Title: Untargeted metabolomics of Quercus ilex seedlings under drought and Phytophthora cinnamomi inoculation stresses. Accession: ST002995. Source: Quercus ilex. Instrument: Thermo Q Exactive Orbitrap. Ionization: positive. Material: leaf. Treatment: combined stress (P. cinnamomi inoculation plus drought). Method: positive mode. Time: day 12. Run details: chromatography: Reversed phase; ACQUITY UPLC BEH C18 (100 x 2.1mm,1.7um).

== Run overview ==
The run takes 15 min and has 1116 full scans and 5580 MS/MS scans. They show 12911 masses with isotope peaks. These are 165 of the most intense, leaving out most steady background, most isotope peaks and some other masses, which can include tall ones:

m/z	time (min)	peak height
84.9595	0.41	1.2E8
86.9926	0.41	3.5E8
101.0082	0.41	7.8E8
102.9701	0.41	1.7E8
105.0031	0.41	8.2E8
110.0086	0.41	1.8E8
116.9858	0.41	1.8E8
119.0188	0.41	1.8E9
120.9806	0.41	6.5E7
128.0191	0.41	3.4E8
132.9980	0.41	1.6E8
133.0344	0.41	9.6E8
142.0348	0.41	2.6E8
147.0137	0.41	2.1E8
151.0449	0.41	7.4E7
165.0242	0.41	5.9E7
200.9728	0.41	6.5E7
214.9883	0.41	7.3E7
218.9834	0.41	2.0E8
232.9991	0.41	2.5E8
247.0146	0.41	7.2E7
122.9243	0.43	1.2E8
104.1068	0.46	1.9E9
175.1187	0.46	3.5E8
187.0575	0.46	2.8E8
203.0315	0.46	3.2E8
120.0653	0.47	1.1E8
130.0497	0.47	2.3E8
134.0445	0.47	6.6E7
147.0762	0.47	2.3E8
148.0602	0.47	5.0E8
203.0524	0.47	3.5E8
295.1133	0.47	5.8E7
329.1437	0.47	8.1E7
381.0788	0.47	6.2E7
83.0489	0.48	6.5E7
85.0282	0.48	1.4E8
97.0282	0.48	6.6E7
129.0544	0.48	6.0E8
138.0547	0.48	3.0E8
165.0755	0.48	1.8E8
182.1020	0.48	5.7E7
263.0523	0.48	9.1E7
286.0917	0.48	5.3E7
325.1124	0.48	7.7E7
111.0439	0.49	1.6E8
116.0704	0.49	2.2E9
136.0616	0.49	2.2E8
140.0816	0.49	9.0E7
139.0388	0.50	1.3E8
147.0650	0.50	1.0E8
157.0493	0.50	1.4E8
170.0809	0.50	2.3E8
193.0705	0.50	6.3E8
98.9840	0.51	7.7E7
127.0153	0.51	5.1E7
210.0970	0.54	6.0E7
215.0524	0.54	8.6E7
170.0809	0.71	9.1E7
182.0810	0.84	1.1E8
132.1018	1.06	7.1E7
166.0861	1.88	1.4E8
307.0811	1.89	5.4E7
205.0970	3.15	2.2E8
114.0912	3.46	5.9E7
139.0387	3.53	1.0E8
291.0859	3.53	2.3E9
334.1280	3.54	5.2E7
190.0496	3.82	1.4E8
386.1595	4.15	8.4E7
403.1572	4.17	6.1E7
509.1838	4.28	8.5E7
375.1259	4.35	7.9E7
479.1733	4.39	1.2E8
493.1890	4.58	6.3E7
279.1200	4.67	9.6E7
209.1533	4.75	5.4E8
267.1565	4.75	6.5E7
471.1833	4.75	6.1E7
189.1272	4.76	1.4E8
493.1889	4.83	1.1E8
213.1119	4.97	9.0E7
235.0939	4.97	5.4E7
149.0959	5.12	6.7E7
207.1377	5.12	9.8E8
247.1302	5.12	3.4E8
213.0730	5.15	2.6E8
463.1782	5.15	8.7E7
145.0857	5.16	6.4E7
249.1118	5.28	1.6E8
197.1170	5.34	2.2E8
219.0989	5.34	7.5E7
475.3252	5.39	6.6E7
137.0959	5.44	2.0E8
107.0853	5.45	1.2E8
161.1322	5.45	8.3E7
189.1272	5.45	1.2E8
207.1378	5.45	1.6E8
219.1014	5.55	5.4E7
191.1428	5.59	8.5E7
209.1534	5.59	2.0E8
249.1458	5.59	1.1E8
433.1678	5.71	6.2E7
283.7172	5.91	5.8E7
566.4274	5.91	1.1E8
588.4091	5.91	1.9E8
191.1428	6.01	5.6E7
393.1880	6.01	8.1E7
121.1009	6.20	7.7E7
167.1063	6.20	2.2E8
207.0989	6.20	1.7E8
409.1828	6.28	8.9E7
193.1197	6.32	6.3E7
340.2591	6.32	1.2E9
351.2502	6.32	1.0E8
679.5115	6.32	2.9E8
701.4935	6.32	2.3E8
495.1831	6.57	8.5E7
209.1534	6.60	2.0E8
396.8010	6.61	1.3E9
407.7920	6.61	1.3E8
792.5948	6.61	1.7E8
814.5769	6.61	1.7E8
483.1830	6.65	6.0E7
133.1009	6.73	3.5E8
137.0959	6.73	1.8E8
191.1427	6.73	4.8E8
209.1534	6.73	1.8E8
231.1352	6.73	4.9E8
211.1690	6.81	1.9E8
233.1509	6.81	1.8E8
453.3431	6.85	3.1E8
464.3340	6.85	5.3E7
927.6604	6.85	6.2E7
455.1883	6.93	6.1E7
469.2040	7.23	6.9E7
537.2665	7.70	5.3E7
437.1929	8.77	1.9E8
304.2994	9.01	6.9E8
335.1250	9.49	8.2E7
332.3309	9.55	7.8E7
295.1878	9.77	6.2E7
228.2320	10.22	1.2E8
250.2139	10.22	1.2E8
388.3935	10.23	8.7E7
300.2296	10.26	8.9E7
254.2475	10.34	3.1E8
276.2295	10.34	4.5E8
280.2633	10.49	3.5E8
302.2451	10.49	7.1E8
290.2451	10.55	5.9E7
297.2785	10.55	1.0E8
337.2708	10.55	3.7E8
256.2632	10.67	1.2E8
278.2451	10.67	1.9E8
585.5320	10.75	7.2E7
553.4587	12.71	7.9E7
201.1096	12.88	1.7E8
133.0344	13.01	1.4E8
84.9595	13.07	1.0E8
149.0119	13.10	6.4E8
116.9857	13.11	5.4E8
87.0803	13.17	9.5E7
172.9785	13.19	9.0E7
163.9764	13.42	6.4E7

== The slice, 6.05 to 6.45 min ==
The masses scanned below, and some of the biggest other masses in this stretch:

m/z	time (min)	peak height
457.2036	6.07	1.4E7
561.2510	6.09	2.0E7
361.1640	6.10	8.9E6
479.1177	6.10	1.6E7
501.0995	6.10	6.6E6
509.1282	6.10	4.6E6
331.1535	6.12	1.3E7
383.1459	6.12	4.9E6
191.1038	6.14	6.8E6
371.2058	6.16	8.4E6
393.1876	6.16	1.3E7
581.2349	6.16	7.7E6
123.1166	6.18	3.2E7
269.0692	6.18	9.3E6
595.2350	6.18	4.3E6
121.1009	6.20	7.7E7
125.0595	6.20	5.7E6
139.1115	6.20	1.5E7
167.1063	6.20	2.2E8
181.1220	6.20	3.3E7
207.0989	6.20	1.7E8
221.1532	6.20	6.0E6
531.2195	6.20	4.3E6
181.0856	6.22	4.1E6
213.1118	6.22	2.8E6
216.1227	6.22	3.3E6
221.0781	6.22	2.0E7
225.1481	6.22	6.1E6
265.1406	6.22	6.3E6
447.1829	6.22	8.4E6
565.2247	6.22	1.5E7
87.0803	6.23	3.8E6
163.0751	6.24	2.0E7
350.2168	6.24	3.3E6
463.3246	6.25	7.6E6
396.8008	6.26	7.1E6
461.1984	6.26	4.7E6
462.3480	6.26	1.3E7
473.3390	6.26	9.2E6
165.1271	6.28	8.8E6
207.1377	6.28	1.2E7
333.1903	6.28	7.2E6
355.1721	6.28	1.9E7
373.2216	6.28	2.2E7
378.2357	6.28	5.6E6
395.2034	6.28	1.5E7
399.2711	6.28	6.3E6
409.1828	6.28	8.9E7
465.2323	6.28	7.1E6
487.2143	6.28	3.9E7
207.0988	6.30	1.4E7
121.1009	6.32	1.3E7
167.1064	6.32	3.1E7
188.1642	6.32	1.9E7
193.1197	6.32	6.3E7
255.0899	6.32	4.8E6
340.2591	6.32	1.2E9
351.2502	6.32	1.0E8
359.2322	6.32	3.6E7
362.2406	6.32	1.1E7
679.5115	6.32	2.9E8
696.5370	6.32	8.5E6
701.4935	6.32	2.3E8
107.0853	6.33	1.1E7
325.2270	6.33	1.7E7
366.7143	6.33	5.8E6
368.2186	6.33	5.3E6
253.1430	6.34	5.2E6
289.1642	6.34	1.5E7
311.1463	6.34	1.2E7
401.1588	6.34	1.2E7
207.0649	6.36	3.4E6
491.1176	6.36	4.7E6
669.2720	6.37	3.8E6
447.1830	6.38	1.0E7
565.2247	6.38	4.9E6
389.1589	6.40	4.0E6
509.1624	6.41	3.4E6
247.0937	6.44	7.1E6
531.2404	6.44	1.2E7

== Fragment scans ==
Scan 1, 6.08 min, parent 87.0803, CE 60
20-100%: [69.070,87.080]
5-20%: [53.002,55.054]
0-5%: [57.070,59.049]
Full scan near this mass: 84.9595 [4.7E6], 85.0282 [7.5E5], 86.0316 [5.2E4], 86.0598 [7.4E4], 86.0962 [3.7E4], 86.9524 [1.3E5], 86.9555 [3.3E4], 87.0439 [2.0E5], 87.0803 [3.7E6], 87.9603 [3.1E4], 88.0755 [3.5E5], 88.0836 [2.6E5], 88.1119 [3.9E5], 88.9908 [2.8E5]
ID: Likely formula C5H10O ([M+H]+, ion C5H11O+).
Peaks:
  55.054 = C4H7+
  57.070 = C4H9+
  59.049 = C3H7O+
  69.070 = C5H9+
  87.080 = C5H11O+ (precursor)
Ranked candidates for C5H10O [M+H]+:
  0.25 Cyclopentanol, OC1CCCC1
  0.05 2-Methyltetrahydrofuran, CC1CCCO1
  0.04 Isoprenol, C=C(C)CCO
  0.03 Tetrahydropyran, C1CCOCC1
  0.63 not listed

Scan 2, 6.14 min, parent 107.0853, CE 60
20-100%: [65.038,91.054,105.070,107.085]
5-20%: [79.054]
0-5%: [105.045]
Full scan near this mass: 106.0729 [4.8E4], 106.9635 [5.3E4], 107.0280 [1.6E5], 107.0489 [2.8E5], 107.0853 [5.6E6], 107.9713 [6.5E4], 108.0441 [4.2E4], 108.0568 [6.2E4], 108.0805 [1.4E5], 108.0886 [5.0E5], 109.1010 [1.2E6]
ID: Composition C8H11+; not identified further.
Peaks:
  65.038 = C5H5+
  79.054 = C6H7+
  91.054 = C7H7+
  107.085 = C8H11+ (precursor)

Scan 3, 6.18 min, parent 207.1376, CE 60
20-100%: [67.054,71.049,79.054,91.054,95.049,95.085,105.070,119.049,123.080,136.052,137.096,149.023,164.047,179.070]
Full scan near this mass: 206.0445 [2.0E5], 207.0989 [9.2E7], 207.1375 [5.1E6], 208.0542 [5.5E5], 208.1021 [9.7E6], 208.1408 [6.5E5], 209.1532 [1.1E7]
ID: Composition C13H19O2+; not identified further.
Peaks:
  67.054 = C5H7+
  71.049 = C4H7O+
  79.054 = C6H7+
  91.054 = C7H7+
  95.049 = C6H7O+
  95.085 = C7H11+
  105.070 = C8H9+
  119.049 = C8H7O+
  123.080 = C8H11O+
  136.052 = C8H8O2+•
  137.096 = C9H13O+

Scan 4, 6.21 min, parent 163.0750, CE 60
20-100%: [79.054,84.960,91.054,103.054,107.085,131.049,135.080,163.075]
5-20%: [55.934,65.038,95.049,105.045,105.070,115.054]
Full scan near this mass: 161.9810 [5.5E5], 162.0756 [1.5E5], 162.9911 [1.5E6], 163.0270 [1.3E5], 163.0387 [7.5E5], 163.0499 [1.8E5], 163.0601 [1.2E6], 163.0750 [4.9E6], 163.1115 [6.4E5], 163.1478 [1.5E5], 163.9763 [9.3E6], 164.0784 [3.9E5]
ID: Composition C10H11O2+; not identified further.
Peaks:
  65.038 = C5H5+
  79.054 = C6H7+
  91.054 = C7H7+
  95.049 = C6H7O+
  103.054 = C8H7+
  105.070 = C8H9+
  107.085 = C8H11+
  115.054 = C9H7+
  131.049 = C9H7O+
  135.080 = C9H11O+
  163.075 = C10H11O2+ (precursor)
Ranked candidates for C10H12O3 [M+H-H2O]+:
  0.10 Coniferyl alcohol, COc1cc(C=CCO)ccc1O
  0.04 4-methoxy-5-methyl-6-[(Z)-prop-1-enyl]pyran-2-one, CC=Cc1oc(=O)cc(OC)c1C
  0.86 not listed

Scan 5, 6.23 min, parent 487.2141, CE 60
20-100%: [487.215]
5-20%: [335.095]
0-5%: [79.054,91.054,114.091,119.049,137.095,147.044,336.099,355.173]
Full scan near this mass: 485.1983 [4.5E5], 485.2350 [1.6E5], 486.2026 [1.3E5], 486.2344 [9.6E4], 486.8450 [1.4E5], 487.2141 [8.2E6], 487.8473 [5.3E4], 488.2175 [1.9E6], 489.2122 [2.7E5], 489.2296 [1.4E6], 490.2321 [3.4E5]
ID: Likely formula C21H36O11 ([M+Na]+, ion C21H36NaO11+).
Peaks:
  79.054 = C6H7+
  91.054 = C7H7+
  119.049 = C8H7O+
  137.095 = C9H13O+
  147.044 = C9H7O2+
  335.095 = C11H20NaO10+
  355.173 = C16H28NaO7+
  487.215 = C21H36NaO11+ (precursor)

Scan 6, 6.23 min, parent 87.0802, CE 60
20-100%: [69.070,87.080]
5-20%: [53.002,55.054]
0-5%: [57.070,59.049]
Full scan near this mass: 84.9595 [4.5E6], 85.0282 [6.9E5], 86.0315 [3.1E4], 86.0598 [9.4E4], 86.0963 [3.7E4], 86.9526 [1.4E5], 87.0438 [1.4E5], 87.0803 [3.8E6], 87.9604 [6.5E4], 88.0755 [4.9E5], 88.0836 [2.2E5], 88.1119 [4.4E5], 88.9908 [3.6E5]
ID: Likely formula C5H10O ([M+H]+, ion C5H11O+).
Peaks:
  55.054 = C4H7+
  57.070 = C4H9+
  59.049 = C3H7O+
  69.070 = C5H9+
  87.080 = C5H11O+ (precursor)
Ranked candidates for C5H10O [M+H]+:
  0.25 Cyclopentanol, OC1CCCC1
  0.05 2-Methyltetrahydrofuran, CC1CCCO1
  0.04 Isoprenol, C=C(C)CCO
  0.03 Tetrahydropyran, C1CCOCC1
  0.63 not listed

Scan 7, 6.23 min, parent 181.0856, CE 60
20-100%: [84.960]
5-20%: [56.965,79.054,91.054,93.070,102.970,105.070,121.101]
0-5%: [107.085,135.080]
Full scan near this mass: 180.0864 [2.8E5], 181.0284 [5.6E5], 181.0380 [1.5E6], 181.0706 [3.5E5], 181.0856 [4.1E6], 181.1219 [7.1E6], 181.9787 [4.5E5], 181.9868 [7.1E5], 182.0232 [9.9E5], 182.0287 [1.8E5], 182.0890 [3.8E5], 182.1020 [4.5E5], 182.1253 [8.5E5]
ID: Composition C10H13O3+; not identified further. A better scan would help confirm this. Much of the strong signal is not assigned to this ion. The spectrum may be mixed.

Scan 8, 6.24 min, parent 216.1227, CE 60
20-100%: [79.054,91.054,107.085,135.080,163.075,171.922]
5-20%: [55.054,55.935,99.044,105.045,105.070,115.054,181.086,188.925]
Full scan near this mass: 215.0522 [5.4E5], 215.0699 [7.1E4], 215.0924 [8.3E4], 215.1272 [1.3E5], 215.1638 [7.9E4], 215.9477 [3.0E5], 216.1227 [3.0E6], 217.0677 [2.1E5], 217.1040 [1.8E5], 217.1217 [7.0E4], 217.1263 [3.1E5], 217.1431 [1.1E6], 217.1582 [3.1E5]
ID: Likely formula C10H14O4 ([M+NH4]+, ion C10H18NO4+).
Peaks:
  55.054 = C4H7+
  79.054 = C6H7+
  91.054 = C7H7+
  99.044 = C5H7O2+
  105.070 = C8H9+
  107.085 = C8H11+
  115.054 = C9H7+
  135.080 = C9H11O+
  163.075 = C10H11O2+
  181.086 = C10H13O3+

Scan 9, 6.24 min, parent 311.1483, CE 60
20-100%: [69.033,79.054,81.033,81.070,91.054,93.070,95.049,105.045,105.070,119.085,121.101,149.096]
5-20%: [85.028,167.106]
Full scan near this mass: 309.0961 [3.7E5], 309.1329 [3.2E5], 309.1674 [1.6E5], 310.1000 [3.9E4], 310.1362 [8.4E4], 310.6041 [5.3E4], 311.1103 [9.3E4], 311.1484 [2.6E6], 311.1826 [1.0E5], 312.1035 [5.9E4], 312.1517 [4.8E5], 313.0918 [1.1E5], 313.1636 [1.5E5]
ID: Composition C16H23O6+; not identified further.
Peaks:
  69.033 = C4H5O+
  79.054 = C6H7+
  81.033 = C5H5O+
  81.070 = C6H9+
  85.028 = C4H5O2+
  91.054 = C7H7+
  93.070 = C7H9+
  95.049 = C6H7O+
  105.070 = C8H9+
  119.085 = C9H11+
  121.101 = C9H13+
  149.096 = C10H13O+
  167.106 = C10H15O2+

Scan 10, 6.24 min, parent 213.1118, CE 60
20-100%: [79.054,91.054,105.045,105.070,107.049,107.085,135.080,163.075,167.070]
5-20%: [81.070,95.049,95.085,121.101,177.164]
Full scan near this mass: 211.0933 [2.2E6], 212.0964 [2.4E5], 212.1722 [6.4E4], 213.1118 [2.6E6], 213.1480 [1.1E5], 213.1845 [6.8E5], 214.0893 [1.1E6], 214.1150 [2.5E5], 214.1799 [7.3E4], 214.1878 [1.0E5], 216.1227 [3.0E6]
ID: Likely formula C11H16O4 ([M+H]+, ion C11H17O4+).
Peaks:
  79.054 = C6H7+
  81.070 = C6H9+
  91.054 = C7H7+
  95.049 = C6H7O+
  95.085 = C7H11+
  105.070 = C8H9+
  107.049 = C7H7O+
  107.085 = C8H11+
  121.101 = C9H13+
  135.080 = C9H11O+
  163.075 = C10H11O2+
  167.070 = C9H11O3+

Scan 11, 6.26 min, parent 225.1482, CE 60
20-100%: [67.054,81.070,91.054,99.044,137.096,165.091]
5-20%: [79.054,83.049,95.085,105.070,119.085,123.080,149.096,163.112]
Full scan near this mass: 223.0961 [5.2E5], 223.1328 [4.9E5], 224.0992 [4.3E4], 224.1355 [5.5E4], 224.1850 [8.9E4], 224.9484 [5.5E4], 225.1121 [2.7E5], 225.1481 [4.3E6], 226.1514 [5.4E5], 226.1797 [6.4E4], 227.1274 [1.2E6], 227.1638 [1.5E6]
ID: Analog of Walleminone (C=C1CC(O)C(O)C(C)C(=O)CC2C1CC2(C)C); mass difference -28.0313, -C2H4. Formula C13H20O3, [M+H]+. The formula is firmer than the structure.
Peaks:
  67.054 = C5H7+
  79.054 = C6H7+
  81.070 = C6H9+
  83.049 = C5H7O+
  91.054 = C7H7+
  95.085 = C7H11+
  99.044 = C5H7O2+
  105.070 = C8H9+
  119.085 = C9H11+
  123.080 = C8H11O+
  137.096 = C9H13O+
  149.096 = C10H13O+
  163.112 = C11H15O+
  165.091 = C10H13O2+

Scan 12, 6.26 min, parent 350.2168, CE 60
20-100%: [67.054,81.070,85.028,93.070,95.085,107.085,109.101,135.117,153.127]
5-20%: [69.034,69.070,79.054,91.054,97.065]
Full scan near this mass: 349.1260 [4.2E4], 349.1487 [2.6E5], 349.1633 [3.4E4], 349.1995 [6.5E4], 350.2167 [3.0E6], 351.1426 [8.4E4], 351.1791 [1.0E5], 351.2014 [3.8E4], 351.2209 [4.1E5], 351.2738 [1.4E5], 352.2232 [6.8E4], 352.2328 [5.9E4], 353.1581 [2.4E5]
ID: Likely formula C16H28O7 ([M+NH4]+, ion C16H32NO7+).
Peaks:
  67.054 = C5H7+
  69.034 = C4H5O+
  69.070 = C5H9+
  79.054 = C6H7+
  81.070 = C6H9+
  85.028 = C4H5O2+
  91.054 = C7H7+
  93.070 = C7H9+
  95.085 = C7H11+
  97.065 = C6H9O+
  107.085 = C8H11+
  109.101 = C8H13+
  135.117 = C10H15+
  153.127 = C10H17O+

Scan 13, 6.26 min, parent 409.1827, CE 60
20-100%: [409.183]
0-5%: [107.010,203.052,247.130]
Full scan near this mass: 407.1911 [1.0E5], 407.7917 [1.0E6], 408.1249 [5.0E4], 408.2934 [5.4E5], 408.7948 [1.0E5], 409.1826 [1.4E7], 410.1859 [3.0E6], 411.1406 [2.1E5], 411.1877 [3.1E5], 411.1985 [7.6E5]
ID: Composition C19H30NaO8+; not identified further.
Peaks:
  107.010 = C4H4NaO2+
  203.052 = C6H12NaO6+
  247.130 = C13H20NaO3+
  409.183 = C19H30NaO8+ (precursor)
Ranked candidates for C19H30O8 [M+Na]+:
  0.07 CC(=O)C=C(O)C1=C(C)CC(OC2OC(CO)C(O)C(O)C2O)CC1(C)C
  0.04 CC1=C(O)C(=O)CC(C)(C)C1C=CC(C)OC1OC(CO)C(O)C(O)C1O
  0.89 not listed

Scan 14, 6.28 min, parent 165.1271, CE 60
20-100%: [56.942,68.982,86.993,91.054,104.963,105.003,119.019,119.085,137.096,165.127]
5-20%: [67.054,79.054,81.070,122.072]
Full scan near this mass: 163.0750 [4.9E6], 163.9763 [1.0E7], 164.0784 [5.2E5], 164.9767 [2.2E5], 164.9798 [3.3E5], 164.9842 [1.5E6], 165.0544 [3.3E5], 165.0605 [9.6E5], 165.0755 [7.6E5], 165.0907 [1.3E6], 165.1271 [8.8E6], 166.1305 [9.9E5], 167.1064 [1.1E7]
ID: Composition C11H17O+; not identified further. May be an in-source fragment.
Peaks:
  67.054 = C5H7+
  79.054 = C6H7+
  81.070 = C6H9+
  91.054 = C7H7+
  119.085 = C9H11+
  122.072 = C8H10O+•
  137.096 = C9H13O+
  165.127 = C11H17O+ (precursor)

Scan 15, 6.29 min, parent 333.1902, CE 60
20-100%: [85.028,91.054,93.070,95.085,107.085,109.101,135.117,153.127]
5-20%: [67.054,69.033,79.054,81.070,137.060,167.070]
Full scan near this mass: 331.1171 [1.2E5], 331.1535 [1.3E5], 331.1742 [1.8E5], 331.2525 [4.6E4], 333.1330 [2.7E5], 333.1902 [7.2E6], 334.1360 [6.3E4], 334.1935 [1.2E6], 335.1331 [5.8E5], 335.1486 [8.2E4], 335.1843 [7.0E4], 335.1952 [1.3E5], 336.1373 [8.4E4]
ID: Likely formula C16H28O7 ([M+H]+, ion C16H29O7+).
Peaks:
  67.054 = C5H7+
  69.033 = C4H5O+
  79.054 = C6H7+
  81.070 = C6H9+
  85.028 = C4H5O2+
  91.054 = C7H7+
  93.070 = C7H9+
  95.085 = C7H11+
  107.085 = C8H11+
  109.101 = C8H13+
  135.117 = C10H15+
  137.060 = C8H9O2+
  153.127 = C10H17O+
  167.070 = C9H11O3+

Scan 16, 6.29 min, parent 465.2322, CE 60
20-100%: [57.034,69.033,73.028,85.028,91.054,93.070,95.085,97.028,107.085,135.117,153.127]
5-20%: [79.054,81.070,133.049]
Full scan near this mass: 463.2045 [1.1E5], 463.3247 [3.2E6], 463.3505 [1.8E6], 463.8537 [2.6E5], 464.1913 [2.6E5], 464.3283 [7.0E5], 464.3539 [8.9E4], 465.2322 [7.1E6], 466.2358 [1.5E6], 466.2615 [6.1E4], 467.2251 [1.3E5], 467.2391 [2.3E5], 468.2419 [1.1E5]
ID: Elutes with scan 5, and the two masses fit one molecule, C21H36O11, as [M+Na]+ there and [M+H]+ here. So this ion is probably C21H37O11+.
Peaks:
  57.034 = C3H5O+
  69.033 = C4H5O+
  73.028 = C3H5O2+
  79.054 = C6H7+
  81.070 = C6H9+
  85.028 = C4H5O2+
  91.054 = C7H7+
  93.070 = C7H9+
  95.085 = C7H11+
  97.028 = C5H5O2+
  107.085 = C8H11+
  133.049 = C5H9O4+
  135.117 = C10H15+
  153.127 = C10H17O+

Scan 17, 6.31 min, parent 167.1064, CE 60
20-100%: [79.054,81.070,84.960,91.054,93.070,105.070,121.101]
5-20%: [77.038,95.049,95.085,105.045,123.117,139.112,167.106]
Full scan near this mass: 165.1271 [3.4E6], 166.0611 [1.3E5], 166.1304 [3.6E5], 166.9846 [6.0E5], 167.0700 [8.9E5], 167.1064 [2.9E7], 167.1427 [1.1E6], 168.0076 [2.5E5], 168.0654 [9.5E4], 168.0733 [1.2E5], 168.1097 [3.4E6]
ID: Composition C10H15O2+; not identified further.
Peaks:
  77.038 = C6H5+
  79.054 = C6H7+
  81.070 = C6H9+
  91.054 = C7H7+
  93.070 = C7H9+
  95.049 = C6H7O+
  95.085 = C7H11+
  105.070 = C8H9+
  121.101 = C9H13+
  123.117 = C9H15+
  139.112 = C9H15O+
  167.106 = C10H15O2+ (precursor)

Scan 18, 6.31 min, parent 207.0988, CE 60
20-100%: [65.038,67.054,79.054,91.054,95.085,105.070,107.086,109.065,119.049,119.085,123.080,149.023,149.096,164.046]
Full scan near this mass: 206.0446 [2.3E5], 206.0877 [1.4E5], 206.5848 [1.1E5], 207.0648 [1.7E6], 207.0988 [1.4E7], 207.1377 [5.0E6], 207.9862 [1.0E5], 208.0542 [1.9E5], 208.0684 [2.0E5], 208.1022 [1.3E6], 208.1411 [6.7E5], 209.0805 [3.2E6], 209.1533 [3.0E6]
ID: Composition C10H16NaO3+; not identified further. This ion alone may not settle the call.
Peaks:
  65.038 = C5H5+
  67.054 = C5H7+
  79.054 = C6H7+
  91.054 = C7H7+
  95.085 = C7H11+
  105.070 = C8H9+
  107.086 = C8H11+
  109.065 = C7H9O+
  119.049 = C8H7O+
  119.085 = C9H11+
  123.080 = C8H11O+
  149.096 = C10H13O+

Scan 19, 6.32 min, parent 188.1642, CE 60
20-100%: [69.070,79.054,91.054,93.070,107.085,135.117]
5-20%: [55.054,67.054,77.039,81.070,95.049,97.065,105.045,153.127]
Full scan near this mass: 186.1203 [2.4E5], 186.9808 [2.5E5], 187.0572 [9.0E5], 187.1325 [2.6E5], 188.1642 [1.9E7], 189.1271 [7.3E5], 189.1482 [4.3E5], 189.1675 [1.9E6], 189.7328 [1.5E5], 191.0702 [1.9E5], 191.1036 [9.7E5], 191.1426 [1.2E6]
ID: Likely formula C10H18O2 ([M+NH4]+, ion C10H22NO2+).
Peaks:
  55.054 = C4H7+
  67.054 = C5H7+
  69.070 = C5H9+
  77.039 = C6H5+
  79.054 = C6H7+
  81.070 = C6H9+
  91.054 = C7H7+
  93.070 = C7H9+
  95.049 = C6H7O+
  97.065 = C6H9O+
  107.085 = C8H11+
  135.117 = C10H15+
  153.127 = C10H17O+
Ranked candidates for C10H18O2 [M+NH4]+:
  0.11 2-exo-hydroxy-1,8-cineole, CC1(C)OC2(C)CCC1CC2O
  0.11 Sobrerol, CC1=CCC(C(C)(C)O)CC1O
  0.78 not listed

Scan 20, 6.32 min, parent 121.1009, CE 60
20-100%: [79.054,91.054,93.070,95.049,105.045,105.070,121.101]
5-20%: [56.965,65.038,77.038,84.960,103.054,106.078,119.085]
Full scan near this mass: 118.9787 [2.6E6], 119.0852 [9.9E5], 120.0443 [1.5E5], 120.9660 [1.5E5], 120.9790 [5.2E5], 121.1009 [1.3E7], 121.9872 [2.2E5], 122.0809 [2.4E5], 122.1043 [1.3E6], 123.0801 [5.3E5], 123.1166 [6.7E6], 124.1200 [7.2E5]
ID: Composition C9H13+; not identified further.
Peaks:
  65.038 = C5H5+
  77.038 = C6H5+
  79.054 = C6H7+
  91.054 = C7H7+
  93.070 = C7H9+
  105.070 = C8H9+
  121.101 = C9H13+ (precursor)
Ranked candidates for C9H14O [M+H-H2O]+:
  0.05 2-methylocta-3,5,7-trien-2-ol, C=CC=CC=CC(C)(C)O
  0.05 nona-3,5,7-trien-2-ol, CC=CC=CC=CC(C)O
  0.04 2,6-dimethylhept-5-en-3-yn-2-ol, CC(C)=CC#CC(C)(C)O
  0.86 not listed

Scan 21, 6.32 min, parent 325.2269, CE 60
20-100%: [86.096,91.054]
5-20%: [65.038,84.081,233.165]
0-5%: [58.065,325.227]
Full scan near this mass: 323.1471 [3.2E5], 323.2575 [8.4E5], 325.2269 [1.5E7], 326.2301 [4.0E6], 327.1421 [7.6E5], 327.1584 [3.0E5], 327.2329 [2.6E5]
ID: C21H29N2O, seen as [M]+. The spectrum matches Denatonium, CC[N+](CC)(CC(=O)Nc1c(C)cccc1C)Cc1ccccc1 (MSI level 2).
Peaks:
  58.065 = C3H8N+
  65.038 = C5H5+
  84.081 = C5H10N+
  86.096 = C5H12N+
  91.054 = C7H7+ benzyl/tropylium
  233.165 = C14H21N2O+
  325.227 = C21H29N2O+ (precursor)

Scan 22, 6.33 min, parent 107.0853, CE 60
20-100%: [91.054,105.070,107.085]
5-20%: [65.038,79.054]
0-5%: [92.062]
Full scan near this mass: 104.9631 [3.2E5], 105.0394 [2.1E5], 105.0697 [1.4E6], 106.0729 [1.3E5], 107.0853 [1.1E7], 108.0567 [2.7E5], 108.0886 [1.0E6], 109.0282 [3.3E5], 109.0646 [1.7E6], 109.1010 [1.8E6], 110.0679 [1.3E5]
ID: Composition C8H11+; not identified further.
Peaks:
  65.038 = C5H5+
  79.054 = C6H7+
  91.054 = C7H7+
  107.085 = C8H11+ (precursor)

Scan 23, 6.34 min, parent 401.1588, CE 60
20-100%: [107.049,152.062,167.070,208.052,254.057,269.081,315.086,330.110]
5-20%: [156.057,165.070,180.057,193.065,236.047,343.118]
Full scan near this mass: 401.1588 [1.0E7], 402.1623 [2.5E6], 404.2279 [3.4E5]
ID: [M+H-H2O]+ of C22H26O8; probably syringaresinol, COc1cc(C2OCC3C(c4cc(OC)c(O)c(OC)c4)OCC23)cc(OC)c1O or a near isomer.
Peaks:
  107.049 = C7H7O+
  152.062 = C12H8+•
  156.057 = C11H8O+•
  165.070 = C13H9+
  167.070 = C9H11O3+
  180.057 = C13H8O+•
  193.065 = C14H9O+
  208.052 = C14H8O2+•
  236.047 = C15H8O3+•
  254.057 = C15H10O4+•
  269.081 = C16H13O4+
  315.086 = C17H15O6+
  330.110 = C18H18O6+•
  343.118 = C19H19O6+
Ranked candidates:
  0.29 syringaresinol, COc1cc(C2OCC3C(c4cc(OC)c(O)c(OC)c4)OCC23)cc(OC)c1O as [M+H-H2O]+
  0.04 COc1cc(-c2oc(-c3cc(OC)c(O)c(OC)c3)c(C)c2C)cc(OC)c1O as [M+H]+
  0.67 not listed

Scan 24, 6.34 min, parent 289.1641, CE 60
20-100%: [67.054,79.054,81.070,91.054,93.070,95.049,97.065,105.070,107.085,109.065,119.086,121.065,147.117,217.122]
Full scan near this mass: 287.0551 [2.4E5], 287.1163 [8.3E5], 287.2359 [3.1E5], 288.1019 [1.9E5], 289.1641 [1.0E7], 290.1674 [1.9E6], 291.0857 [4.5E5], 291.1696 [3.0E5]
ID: Likely formula C14H24O6 ([M+H]+, ion C14H25O6+).
Peaks:
  67.054 = C5H7+
  79.054 = C6H7+
  81.070 = C6H9+
  91.054 = C7H7+
  93.070 = C7H9+
  95.049 = C6H7O+
  97.065 = C6H9O+
  105.070 = C8H9+
  107.085 = C8H11+
  109.065 = C7H9O+
  119.086 = C9H11+
  121.065 = C8H9O+
  147.117 = C11H15+
  217.122 = C14H17O2+
Ranked candidates for C14H24O6 [M+H]+:
  0.30 3,10-dihydroxy-4,9-dimethyldodec-6-enedioic acid, CC(CC=CCC(C)C(O)CC(=O)O)C(O)CC(=O)O
  0.70 not listed

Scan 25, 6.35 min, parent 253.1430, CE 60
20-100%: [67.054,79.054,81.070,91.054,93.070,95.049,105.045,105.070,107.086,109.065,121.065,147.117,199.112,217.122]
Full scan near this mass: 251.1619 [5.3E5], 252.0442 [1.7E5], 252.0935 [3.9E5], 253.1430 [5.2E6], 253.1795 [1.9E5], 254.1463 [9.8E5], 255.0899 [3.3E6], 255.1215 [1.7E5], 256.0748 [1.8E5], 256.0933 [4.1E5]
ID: Appears at about the same time as scan 24, and together they fit one molecule, C14H24O6, as [M+H]+ there and [M+H-2H2O]+ here. So this ion is probably C14H21O4+.
Peaks:
  67.054 = C5H7+
  79.054 = C6H7+
  81.070 = C6H9+
  91.054 = C7H7+
  93.070 = C7H9+
  95.049 = C6H7O+
  105.070 = C8H9+
  107.086 = C8H11+
  109.065 = C7H9O+
  121.065 = C8H9O+
  147.117 = C11H15+
  199.112 = C14H15O+
  217.122 = C14H17O2+

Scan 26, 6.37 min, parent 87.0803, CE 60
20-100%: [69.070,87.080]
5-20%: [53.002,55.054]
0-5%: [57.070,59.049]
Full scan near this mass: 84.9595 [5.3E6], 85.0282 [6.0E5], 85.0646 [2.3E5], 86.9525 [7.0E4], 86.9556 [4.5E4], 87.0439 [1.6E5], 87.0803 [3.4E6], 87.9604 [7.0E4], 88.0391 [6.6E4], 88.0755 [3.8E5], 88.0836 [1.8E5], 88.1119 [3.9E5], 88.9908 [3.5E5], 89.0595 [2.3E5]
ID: Likely formula C5H10O ([M+H]+, ion C5H11O+).
Peaks:
  55.054 = C4H7+
  69.070 = C5H9+
  87.080 = C5H11O+ (precursor)
Ranked candidates for C5H10O [M+H]+:
  0.25 Cyclopentanol, OC1CCCC1
  0.05 2-Methyltetrahydrofuran, CC1CCCO1
  0.04 Isoprenol, C=C(C)CCO
  0.03 Tetrahydropyran, C1CCOCC1
  0.63 not listed

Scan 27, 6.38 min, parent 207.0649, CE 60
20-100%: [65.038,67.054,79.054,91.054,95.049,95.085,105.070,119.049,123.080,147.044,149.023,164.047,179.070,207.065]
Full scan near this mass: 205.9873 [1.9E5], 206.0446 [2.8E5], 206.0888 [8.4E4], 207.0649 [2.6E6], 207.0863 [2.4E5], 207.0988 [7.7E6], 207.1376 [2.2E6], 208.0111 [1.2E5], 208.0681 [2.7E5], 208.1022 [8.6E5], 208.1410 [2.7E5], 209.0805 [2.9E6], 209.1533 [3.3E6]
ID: Composition C11H11O4+; not identified further.
Peaks:
  65.038 = C5H5+
  67.054 = C5H7+
  79.054 = C6H7+
  91.054 = C7H7+
  95.049 = C6H7O+
  105.070 = C8H9+
  119.049 = C8H7O+
  123.080 = C8H11O+
  147.044 = C9H7O2+
  149.023 = C8H5O3+
  164.047 = C9H8O3+•
  179.070 = C10H11O3+
  207.065 = C11H11O4+ (precursor)

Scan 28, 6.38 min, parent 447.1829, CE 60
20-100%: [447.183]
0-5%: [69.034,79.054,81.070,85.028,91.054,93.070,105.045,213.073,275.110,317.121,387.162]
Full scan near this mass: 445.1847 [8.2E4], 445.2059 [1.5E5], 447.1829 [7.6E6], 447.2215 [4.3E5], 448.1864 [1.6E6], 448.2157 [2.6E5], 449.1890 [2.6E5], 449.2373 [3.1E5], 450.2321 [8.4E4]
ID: Likely formula C18H32O11 ([M+Na]+, ion C18H32NaO11+).
Peaks:
  69.034 = C4H5O+
  79.054 = C6H7+
  81.070 = C6H9+
  85.028 = C4H5O2+
  91.054 = C7H7+
  93.070 = C7H9+
  213.073 = C8H14NaO5+
  275.110 = C10H20NaO7+
  317.121 = C12H22NaO8+
  387.162 = C16H28NaO9+
  447.183 = C18H32NaO11+ (precursor)

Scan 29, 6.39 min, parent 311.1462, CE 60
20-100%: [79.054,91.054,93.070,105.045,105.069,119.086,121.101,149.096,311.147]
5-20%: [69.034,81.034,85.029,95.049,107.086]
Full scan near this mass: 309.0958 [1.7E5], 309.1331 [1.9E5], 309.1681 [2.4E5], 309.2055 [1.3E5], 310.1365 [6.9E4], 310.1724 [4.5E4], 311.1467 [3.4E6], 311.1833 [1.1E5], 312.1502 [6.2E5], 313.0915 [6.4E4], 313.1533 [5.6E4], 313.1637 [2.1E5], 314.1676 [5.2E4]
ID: Comes out with scan 24, and the two masses fit one molecule, C14H24O6, as [M+H]+ there and [M+Na]+ here. So this ion is probably C14H24NaO6+.
Peaks:
  69.034 = C4H5O+
  79.054 = C6H7+
  81.034 = C5H5O+
  85.029 = C4H5O2+
  91.054 = C7H7+
  93.070 = C7H9+
  95.049 = C6H7O+
  105.069 = C8H9+
  107.086 = C8H11+
  119.086 = C9H11+
  121.101 = C9H13+
  149.096 = C10H13O+
  311.147 = C14H24NaO6+ (precursor)

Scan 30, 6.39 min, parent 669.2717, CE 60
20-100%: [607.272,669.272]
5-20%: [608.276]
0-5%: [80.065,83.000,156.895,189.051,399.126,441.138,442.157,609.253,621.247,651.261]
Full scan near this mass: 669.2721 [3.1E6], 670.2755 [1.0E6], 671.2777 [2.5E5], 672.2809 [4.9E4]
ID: Neutral losses: H2O to 651.261. Formula candidates: C35H43FN2O8P+ 0.50. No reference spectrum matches.

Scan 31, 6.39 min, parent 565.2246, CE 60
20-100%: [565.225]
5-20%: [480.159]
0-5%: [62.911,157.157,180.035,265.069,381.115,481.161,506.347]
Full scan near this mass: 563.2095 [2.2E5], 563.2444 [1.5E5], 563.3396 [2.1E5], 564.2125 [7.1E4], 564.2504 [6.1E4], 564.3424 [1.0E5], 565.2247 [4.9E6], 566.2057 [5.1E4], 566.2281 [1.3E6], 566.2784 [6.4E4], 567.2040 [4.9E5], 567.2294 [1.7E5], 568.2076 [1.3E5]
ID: Likely formula C26H38O12 ([M+Na]+, ion C26H38NaO12+). A better scan would help confirm this.
Peaks:
  265.069 = C11H14NaO6+
  381.115 = C16H22NaO9+
  480.159 = C21H29NaO11+•
  565.225 = C26H38NaO12+ (precursor)
Ranked candidates for C26H38O12 [M+Na]+:
  0.14 C=CC(C)(O)CCC=C(C)C(=O)OCC1OC(OCC(O)C(O)c2ccc(O)c(OC)c2)C(O)C(O)C1O
  0.86 not listed

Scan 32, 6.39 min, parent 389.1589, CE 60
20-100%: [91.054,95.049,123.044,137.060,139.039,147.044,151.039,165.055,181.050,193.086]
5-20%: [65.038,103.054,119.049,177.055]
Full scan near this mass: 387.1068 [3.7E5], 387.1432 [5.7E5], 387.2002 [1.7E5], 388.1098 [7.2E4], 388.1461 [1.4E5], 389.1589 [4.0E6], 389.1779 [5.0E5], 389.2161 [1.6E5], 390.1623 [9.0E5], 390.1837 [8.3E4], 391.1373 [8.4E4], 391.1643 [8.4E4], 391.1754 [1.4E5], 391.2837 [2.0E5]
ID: Composition C21H25O7+; not identified further.
Peaks:
  65.038 = C5H5+
  91.054 = C7H7+
  95.049 = C6H7O+
  103.054 = C8H7+
  119.049 = C8H7O+
  123.044 = C7H7O2+
  137.060 = C8H9O2+
  139.039 = C7H7O3+
  147.044 = C9H7O2+
  151.039 = C8H7O3+
  165.055 = C9H9O3+
  177.055 = C10H9O3+
  181.050 = C9H9O4+
  193.086 = C11H13O3+

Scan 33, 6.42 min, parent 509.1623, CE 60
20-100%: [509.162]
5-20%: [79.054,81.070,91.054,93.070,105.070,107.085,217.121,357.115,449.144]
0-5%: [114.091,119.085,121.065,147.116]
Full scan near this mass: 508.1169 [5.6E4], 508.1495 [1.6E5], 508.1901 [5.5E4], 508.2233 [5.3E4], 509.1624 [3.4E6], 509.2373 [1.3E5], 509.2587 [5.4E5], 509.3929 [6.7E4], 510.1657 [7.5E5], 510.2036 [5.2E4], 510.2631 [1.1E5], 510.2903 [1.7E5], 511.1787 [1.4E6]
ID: Fragments with one fitting formula: 147.116 C11H15+, 121.065 C8H9O+, 119.085 C9H11+, 114.091 C6H12NO+, 107.085 C8H11+, 105.070 C8H9+, 93.070 C7H9+, 91.054 C7H7+, 81.070 C6H9+, 79.054 C6H7+. Commonly read as 91.054 (benzyl or tropylium), though other structures fit. Formula: undetermined. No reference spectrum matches.

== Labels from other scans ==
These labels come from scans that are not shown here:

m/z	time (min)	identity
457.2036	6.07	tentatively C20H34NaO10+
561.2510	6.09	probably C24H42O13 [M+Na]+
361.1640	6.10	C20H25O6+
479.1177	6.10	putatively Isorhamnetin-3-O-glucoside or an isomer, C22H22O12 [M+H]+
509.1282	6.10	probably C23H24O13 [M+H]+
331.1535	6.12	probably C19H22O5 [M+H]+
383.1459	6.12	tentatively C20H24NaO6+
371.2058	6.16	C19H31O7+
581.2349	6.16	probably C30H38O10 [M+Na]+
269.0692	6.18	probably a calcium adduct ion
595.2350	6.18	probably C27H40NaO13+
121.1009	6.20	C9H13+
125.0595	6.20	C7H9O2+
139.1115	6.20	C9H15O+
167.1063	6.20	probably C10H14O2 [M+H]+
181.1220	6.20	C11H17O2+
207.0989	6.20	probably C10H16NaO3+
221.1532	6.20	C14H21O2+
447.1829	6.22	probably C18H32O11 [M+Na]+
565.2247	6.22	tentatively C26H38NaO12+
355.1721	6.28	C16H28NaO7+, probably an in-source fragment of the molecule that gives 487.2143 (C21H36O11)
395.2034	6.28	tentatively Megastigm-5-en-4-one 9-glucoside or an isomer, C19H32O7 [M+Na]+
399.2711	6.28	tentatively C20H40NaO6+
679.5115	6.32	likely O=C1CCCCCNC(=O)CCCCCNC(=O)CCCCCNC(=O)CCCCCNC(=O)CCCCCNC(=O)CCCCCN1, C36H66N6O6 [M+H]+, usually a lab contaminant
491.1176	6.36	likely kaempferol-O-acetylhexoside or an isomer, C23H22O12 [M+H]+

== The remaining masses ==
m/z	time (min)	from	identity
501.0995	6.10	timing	probably [M+Na]+ of the molecule that gives 479.1177 (putatively Isorhamnetin-3-O-glucoside or an isomer)
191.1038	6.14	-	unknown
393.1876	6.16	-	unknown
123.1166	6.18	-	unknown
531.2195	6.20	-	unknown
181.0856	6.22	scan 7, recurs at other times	probably C10H13O3+ (the spectrum may be mixed) (perhaps background, or a peak's tail)
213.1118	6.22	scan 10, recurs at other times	probably C11H16O4 [M+H]+ (perhaps background, or a peak's tail)
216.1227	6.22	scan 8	probably C10H14O4 [M+NH4]+
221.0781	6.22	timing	probably [M+Na]+ of the molecule that gives 216.1227 (C10H14O4)
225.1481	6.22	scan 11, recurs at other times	probably C13H20O3 [M+H]+ (perhaps background, or a peak's tail)
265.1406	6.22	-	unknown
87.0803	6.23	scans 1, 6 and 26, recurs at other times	probably C5H10O [M+H]+ (perhaps background, or a peak's tail)
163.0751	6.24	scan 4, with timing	probably [M+H-2H2O]+ of the molecule that gives 216.1227 (C10H14O4)
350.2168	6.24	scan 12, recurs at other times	probably C16H28O7 [M+NH4]+ (perhaps background, or a peak's tail)
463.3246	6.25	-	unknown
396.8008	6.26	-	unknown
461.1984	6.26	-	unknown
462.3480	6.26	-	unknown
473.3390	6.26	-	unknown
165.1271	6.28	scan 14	probably C11H17O+
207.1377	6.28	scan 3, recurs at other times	C13H19O2+ (perhaps background, or a peak's tail)
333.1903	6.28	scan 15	probably C16H28O7 [M+H]+
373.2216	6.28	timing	probably [M+H]+ of the molecule that gives 395.2034 (tentatively Megastigm-5-en-4-one 9-glucoside or an isomer)
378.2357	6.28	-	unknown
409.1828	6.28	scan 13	C19H30NaO8+
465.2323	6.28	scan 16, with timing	probably [M+H]+ of the molecule that gives 487.2143 (C21H36O11)
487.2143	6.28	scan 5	probably C21H36O11 [M+Na]+
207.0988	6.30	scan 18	probably C10H16NaO3+
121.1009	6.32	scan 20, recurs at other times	C9H13+ (perhaps background, or a peak's tail)
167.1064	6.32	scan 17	C10H15O2+
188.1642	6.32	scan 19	probably C10H18O2 [M+NH4]+
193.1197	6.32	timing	probably [M+Na]+ of the molecule that gives 188.1642 (C10H18O2)
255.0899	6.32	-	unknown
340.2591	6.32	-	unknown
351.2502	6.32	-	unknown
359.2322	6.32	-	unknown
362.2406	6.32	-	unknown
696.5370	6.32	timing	probably [M+NH4]+ of the molecule that gives 679.5115 (C36H66N6O6), usually a lab contaminant
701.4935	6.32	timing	probably [M+Na]+ of the molecule that gives 679.5115 (C36H66N6O6), usually a lab contaminant
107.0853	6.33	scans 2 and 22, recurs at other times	C8H11+ (perhaps background, or a peak's tail)
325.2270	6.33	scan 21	putatively Denatonium, C21H29N2O [M]+, usually a lab contaminant
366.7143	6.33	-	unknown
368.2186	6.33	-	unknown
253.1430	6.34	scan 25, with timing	probably [M+H-2H2O]+ of the molecule that gives 289.1642 (C14H24O6)
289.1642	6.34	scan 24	probably C14H24O6 [M+H]+
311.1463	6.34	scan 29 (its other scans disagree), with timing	probably [M+Na]+ of the molecule that gives 289.1642 (C14H24O6)
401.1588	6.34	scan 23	likely syringaresinol or an isomer, C22H26O8 [M+H-H2O]+
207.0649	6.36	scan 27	C11H11O4+
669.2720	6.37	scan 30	unknown
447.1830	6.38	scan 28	probably C18H32O11 [M+Na]+
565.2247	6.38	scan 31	probably C26H38O12 [M+Na]+
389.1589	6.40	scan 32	C21H25O7+
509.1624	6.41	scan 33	unknown
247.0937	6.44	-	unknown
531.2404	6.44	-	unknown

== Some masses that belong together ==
- At 6.10 min, 2 masses probably come from one molecule, putatively Isorhamnetin-3-O-glucoside or an isomer (C22H22O12): 479.1177 [M+H]+ and 501.0995 [M+Na]+.
- At 6.22 min, 3 masses probably come from one molecule, C10H14O4: 216.1227 [M+NH4]+, 221.0781 [M+Na]+ and 163.0751 [M+H-2H2O]+.
- At 6.28 min, 2 masses probably come from one molecule, tentatively Megastigm-5-en-4-one 9-glucoside or an isomer (C19H32O7): 395.2034 [M+Na]+ and 373.2216 [M+H]+.
- At 6.28 min, 3 masses probably come from one molecule, C21H36O11: 487.2143 [M+Na]+, 465.2323 [M+H]+ and 355.1721 fragment.
- At 6.32 min, 3 masses probably come from one molecule, likely O=C1CCCCCNC(=O)CCCCCNC(=O)CCCCCNC(=O)CCCCCNC(=O)CCCCCNC(=O)CCCCCN1 (C36H66N6O6), usually a lab contaminant: 679.5115 [M+H]+, 701.4935 [M+Na]+ and 696.5370 [M+NH4]+.
- At 6.32 min, 2 masses probably come from one molecule, C10H18O2: 188.1642 [M+NH4]+ and 193.1197 [M+Na]+.
- At 6.34 min, 3 masses probably come from one molecule, C14H24O6: 289.1642 [M+H]+, 311.1463 [M+Na]+ and 253.1430 [M+H-2H2O]+.